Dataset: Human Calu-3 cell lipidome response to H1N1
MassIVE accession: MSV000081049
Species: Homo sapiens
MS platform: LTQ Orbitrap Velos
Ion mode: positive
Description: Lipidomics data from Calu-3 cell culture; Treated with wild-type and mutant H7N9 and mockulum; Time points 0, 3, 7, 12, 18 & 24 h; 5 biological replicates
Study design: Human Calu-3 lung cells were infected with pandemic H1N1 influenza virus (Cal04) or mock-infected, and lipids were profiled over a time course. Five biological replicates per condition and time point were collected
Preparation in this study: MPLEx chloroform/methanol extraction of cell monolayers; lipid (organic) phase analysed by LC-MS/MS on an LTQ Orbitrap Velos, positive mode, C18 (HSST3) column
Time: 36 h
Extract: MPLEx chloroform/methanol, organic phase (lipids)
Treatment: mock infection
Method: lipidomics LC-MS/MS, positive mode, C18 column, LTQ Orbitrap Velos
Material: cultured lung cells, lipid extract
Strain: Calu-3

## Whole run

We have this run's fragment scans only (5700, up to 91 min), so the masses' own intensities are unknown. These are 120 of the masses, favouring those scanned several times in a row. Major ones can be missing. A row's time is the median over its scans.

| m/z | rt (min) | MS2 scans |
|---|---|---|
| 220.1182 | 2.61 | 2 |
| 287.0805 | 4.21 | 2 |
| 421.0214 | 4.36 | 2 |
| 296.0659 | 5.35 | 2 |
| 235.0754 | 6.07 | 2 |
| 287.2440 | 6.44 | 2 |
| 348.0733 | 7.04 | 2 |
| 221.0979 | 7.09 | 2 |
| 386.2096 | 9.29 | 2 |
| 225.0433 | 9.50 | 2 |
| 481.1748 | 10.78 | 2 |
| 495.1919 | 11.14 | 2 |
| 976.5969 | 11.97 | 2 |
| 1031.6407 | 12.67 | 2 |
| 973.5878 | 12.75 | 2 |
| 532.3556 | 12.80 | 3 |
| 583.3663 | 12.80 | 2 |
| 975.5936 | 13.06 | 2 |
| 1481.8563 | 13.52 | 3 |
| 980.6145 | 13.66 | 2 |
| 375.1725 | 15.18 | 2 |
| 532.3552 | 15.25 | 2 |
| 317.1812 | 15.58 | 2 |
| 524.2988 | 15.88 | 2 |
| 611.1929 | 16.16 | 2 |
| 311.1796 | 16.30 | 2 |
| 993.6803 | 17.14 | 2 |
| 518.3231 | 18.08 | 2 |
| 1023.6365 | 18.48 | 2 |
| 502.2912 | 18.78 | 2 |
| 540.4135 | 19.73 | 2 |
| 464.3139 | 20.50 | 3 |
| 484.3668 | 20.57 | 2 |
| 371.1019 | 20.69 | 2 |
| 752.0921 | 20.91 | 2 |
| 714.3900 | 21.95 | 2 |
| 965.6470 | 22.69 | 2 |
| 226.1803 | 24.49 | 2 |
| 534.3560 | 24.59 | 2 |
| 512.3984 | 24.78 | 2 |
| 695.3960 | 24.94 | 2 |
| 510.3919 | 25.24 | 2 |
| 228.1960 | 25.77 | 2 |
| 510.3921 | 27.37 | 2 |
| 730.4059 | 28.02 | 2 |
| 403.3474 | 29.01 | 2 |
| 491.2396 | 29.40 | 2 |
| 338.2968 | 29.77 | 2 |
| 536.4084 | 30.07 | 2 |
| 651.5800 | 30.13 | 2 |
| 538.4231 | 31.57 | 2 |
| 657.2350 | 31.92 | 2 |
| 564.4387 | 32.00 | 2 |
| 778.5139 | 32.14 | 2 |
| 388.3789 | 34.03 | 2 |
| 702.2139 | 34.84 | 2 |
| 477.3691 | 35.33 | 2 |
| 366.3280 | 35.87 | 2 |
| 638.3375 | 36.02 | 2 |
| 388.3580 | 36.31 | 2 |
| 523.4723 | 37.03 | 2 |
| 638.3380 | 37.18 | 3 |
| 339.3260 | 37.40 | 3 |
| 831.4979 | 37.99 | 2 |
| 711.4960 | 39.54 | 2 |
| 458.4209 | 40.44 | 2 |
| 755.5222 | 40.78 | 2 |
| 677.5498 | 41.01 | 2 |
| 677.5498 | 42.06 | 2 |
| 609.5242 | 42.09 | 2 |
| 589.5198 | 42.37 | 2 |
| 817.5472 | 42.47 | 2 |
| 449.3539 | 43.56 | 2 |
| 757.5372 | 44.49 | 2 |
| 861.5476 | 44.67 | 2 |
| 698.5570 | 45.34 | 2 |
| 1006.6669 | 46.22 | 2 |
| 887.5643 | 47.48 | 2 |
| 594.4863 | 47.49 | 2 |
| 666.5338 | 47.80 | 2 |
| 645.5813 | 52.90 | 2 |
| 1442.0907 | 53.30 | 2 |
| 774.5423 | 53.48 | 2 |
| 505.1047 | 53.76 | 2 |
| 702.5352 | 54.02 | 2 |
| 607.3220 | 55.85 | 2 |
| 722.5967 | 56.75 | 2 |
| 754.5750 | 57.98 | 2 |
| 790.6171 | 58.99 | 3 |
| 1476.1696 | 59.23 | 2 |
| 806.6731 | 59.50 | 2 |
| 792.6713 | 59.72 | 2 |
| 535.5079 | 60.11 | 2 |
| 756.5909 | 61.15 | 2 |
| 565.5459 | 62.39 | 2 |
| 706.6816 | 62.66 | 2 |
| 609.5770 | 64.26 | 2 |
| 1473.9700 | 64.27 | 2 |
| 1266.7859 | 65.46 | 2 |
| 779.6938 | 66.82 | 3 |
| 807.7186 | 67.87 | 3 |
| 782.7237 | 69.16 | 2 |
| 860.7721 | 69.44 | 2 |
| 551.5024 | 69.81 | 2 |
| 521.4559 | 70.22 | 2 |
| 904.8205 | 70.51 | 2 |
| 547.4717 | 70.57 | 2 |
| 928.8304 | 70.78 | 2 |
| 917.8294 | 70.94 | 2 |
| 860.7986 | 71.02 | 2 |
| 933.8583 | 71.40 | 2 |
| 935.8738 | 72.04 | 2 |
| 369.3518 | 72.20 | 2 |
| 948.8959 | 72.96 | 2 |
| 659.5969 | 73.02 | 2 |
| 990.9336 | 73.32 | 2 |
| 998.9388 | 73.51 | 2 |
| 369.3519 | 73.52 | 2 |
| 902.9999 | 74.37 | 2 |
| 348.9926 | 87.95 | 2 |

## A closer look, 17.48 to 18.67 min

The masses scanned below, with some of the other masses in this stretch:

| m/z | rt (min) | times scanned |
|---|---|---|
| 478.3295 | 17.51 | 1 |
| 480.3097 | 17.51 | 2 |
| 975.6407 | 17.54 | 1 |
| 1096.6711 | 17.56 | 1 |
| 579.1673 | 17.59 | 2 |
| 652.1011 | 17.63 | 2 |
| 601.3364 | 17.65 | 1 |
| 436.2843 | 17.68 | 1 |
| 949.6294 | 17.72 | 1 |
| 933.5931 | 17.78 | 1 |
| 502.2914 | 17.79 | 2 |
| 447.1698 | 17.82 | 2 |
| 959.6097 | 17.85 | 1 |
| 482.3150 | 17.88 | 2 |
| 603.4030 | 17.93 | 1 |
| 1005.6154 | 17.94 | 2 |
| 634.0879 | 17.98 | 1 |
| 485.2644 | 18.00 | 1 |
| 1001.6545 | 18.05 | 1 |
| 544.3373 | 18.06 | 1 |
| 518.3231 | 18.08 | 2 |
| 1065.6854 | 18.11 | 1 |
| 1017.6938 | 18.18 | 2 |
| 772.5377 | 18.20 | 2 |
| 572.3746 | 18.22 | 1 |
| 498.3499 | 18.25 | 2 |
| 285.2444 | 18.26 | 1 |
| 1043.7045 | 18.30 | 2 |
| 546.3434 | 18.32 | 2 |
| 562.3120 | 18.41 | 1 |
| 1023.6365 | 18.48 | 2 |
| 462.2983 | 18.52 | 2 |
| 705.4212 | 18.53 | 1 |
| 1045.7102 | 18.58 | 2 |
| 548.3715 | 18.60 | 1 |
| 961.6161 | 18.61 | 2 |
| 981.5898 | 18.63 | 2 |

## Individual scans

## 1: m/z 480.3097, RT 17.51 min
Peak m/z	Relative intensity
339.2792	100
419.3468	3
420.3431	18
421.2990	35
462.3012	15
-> Best ion formula, uncertain: C23H47NO7P+. This scan alone may not settle the call.

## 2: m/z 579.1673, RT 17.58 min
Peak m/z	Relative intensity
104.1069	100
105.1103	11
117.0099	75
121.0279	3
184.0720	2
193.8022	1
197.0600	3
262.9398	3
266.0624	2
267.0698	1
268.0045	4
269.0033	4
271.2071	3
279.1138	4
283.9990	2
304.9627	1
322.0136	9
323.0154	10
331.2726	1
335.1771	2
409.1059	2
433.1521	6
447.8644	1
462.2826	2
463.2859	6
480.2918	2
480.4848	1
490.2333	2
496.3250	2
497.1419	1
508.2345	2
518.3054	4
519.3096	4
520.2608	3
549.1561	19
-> Precursor loses CH2O to 549.1561. Low-mass fragments fit 104.1069 C5H14NO+. Commonly read as 104.1069 (choline), though other structures fit.

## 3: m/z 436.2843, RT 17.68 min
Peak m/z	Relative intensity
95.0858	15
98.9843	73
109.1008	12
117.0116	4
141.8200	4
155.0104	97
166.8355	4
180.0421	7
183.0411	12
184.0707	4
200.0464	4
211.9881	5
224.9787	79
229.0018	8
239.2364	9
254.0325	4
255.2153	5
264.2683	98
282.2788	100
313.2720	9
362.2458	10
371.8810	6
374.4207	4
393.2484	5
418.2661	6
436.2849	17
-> A weak lead: LPE O-16:2, C21H42NO6P, [M+H]+.
Fragment ions: 436.2849 = precursor | 362.2458 = C18H37NO4P+ (loss of C3H6O2) | 282.2788 = C18H36NO+ | 264.2683 = C18H34N+ | 239.2364 = C16H31O+ | 200.0464 = C8H11NO3P+ | 183.0411 = C5H12O5P+ | 180.0421 = C5H11NO4P+ | 155.0104 = C3H8O5P+ | 109.1008 = C8H13+ | 98.9843 = H4O4P+ | 95.0858 = C7H11+

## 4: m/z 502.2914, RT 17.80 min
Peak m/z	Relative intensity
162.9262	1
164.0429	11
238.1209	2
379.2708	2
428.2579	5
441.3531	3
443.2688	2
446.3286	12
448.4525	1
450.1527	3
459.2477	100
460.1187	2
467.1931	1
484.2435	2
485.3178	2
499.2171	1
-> C23H46NNaO7P+; most likely C23H46NO7P as [M+Na]+. No structure assigned. Likely class: Glycerophospholipids. This scan alone may not settle the call.
Fragment ions: 459.2477 = C21H41NaO7P+ (loss of C2H5N) | 428.2579 = C22H39NO5P+

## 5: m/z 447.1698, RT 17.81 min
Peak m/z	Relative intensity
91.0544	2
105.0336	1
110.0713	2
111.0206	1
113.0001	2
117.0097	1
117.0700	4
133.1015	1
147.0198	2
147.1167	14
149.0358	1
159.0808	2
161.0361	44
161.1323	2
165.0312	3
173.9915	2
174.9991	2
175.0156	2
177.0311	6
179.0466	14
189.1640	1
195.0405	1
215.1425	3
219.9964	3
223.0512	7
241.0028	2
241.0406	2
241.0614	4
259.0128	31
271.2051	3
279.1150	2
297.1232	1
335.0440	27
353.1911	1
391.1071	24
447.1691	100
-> Precursor loses C4H8 to 391.1071. Low-mass fragments fit 147.1167 C11H15+, 117.0700 C9H9+, 91.0544 C7H7+.

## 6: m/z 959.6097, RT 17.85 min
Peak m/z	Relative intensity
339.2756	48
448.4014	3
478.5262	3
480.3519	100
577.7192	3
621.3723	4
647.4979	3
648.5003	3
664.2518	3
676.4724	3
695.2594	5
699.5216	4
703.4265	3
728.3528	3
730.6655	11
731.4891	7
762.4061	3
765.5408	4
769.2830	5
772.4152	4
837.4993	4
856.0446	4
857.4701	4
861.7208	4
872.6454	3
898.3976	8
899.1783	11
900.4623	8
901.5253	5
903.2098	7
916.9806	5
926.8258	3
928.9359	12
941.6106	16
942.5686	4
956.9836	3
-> Likely the lipid LPE 18:1 (C23H46NO7P, [2M+H]+). This ion alone may not settle the call.
Fragment ions: 837.4993 = C37H79N2O14P2+ | 772.4152 = C35H68NO13P2+ | 339.2756 = C16H40N2O3P+

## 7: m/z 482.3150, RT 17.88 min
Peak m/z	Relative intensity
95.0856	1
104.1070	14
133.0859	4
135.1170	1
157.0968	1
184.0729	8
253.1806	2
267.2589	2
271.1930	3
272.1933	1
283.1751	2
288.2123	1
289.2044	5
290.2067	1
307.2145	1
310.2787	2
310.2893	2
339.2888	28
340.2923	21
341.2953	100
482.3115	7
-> Precursor loses C2H8NO4P to 341.2953. Low-mass fragments fit 104.1070 C5H14NO+.

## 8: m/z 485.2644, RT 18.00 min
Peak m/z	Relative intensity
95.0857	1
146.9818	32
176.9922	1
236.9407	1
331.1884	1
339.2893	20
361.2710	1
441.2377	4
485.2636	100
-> C23H43NaO7P+; most likely C23H43O7P as [M+Na]+. No structure assigned. Likely class: Glycerophospholipids.
Fragment ions: 485.2636 = precursor | 441.2377 = C21H39NaO6P+ (loss of C2H4O) | 339.2893 = C21H39O3+ | 146.9818 = C2H5NaO4P+
Possible structures for C23H43O7P [M+Na]+ (probability): CCCCCCCCC=CCCCCCCCC(=O)OCC(O)COP1(=O)OCCO1 (in silico) 0.17 | C=COP(=O)(O)OCC(O)COC(=O)CCCCCCCC=CCCCCCCCC (in silico) 0.03 | something else 0.80

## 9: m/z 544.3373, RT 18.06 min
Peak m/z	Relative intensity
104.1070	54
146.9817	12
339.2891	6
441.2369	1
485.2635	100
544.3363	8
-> [M+Na]+ of LPC 18:1, C26H52NO7P; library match, given at the level the spectrum supports. The chain is known only by its carbons and double bonds. Compound class: lysophosphatidylcholine.
Fragment ions: 544.3363 = precursor | 485.2635 = C23H43NaO7P+ (loss of C3H9N) | 441.2369 = C21H39NaO6P+ | 339.2891 = C21H39O3+ | 146.9817 = C2H5NaO4P+ | 104.1070 = C5H14NO+

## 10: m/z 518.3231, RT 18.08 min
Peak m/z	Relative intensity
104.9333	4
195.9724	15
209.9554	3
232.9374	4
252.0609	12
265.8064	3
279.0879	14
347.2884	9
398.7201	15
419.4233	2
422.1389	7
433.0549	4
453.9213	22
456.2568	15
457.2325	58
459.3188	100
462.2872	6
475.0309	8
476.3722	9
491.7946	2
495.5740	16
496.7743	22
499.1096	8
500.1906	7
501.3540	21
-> Composition C24H50NNaO7P+; not identified further. This scan alone may not settle the call.

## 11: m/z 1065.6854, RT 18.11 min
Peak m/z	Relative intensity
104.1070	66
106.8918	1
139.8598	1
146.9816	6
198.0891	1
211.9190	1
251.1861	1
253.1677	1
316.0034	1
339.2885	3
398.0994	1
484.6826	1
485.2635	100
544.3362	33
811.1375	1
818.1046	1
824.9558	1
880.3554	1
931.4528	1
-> Appears at about the same time as scan 9, and the two masses fit one molecule, C26H52NO7P, as [M+Na]+ there and [2M+Na]+ here. So this ion is probably C52H104N2NaO14P2+.
Fragment ions: 146.9816 = C2H5NaO4P+ | 104.1070 = C5H14NO+

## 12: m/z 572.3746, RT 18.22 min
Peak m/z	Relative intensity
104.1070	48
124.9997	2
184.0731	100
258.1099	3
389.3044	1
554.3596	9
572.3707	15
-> Lipid: LPC 22:4 (C30H54NO7P, [M+H]+).
Fragment ions: 572.3707 = precursor | 554.3596 = C30H53NO6P+ (loss of H2O) | 184.0731 = C5H15NO4P+ | 104.1070 = C5H14NO+

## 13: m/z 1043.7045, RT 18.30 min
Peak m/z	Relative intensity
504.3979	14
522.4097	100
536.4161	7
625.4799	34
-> Composition C52H105N2O14P2+; not identified further. This scan alone may not settle the call. Much of the strong signal is not assigned to this ion.

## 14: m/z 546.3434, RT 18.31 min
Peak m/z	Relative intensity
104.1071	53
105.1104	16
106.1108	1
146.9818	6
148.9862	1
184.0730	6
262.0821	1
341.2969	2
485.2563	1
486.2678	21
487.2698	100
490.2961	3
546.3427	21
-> Precursor loses C3H9N to 487.2698. Low-mass fragments fit 104.1071 C5H14NO+. Commonly read as 104.1071 (choline), though other structures fit.

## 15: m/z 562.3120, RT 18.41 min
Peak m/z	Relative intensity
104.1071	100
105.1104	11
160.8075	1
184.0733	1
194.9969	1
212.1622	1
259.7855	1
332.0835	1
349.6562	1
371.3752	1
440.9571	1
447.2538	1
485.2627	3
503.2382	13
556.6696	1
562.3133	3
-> Precursor loses C3H9N to 503.2382. Low-mass fragments fit 104.1071 C5H14NO+. Commonly read as 104.1071 (choline), though other structures fit.

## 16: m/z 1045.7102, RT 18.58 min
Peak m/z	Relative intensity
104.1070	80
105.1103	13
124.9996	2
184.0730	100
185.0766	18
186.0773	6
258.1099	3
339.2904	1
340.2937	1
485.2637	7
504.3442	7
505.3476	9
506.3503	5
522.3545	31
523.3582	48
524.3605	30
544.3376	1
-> Composition C52H105N2O14P2+; not identified further. What was isolated is the M+2 isotope of that ion.

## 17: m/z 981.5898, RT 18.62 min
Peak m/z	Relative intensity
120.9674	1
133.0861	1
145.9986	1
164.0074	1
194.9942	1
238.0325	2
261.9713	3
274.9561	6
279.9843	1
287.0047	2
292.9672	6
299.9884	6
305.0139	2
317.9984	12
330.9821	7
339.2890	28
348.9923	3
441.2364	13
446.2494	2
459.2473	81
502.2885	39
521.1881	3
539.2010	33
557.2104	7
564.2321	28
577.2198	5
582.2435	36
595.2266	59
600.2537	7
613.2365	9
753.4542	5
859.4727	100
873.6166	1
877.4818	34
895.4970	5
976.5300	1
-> Best ion formula, uncertain: C46H92N2NaO14P2+. This ion alone may not settle the call.
Fragment ions: 600.2537 = C21H48NO14P2+

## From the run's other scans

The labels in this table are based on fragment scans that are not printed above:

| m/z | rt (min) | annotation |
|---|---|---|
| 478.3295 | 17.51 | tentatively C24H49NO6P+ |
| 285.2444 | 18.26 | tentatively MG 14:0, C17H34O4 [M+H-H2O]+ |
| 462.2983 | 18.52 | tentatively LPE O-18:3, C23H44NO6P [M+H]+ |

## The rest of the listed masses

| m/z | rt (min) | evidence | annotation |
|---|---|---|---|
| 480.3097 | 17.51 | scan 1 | tentatively C23H47NO7P+ |
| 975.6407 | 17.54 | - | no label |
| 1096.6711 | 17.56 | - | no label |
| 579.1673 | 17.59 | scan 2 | no label |
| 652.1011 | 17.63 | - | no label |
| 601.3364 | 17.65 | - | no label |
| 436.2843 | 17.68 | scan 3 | tentatively LPE O-16:2, C21H42NO6P [M+H]+ |
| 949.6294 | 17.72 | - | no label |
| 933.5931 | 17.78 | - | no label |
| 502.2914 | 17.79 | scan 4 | probably C23H46NO7P [M+Na]+ |
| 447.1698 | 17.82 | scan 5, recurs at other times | no label (perhaps background, or a peak's tail) |
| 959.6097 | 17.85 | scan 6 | likely LPE 18:1, C23H46NO7P [2M+H]+ |
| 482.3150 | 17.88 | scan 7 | no label |
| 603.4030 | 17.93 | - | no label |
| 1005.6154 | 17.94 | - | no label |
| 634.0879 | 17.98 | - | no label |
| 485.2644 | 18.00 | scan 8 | probably C23H43O7P [M+Na]+ |
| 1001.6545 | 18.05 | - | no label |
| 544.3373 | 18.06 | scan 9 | putatively LPC 18:1, C26H52NO7P [M+Na]+ |
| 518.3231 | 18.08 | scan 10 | probably C24H50NNaO7P+ |
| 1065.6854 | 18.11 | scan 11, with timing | probably [2M+Na]+ of the molecule that gives 544.3373 (putatively LPC 18:1) |
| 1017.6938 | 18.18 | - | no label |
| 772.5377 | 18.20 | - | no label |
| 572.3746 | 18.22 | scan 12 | LPC 22:4, C30H54NO7P [M+H]+ |
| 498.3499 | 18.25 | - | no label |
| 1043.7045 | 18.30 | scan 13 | probably C52H105N2O14P2+ (the spectrum may be mixed) |
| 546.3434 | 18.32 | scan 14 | no label |
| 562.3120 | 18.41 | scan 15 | no label |
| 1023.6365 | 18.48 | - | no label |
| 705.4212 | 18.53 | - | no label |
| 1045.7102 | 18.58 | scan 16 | perhaps an isotope peak of C52H105N2O14P2+ |
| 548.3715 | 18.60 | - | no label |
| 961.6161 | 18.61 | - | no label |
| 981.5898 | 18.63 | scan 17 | tentatively C46H92N2NaO14P2+ |

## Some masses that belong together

- At 18.06 min, 2 masses probably come from one molecule, putatively LPC 18:1 (C26H52NO7P): 544.3373 [M+Na]+ and 1065.6854 [2M+Na]+.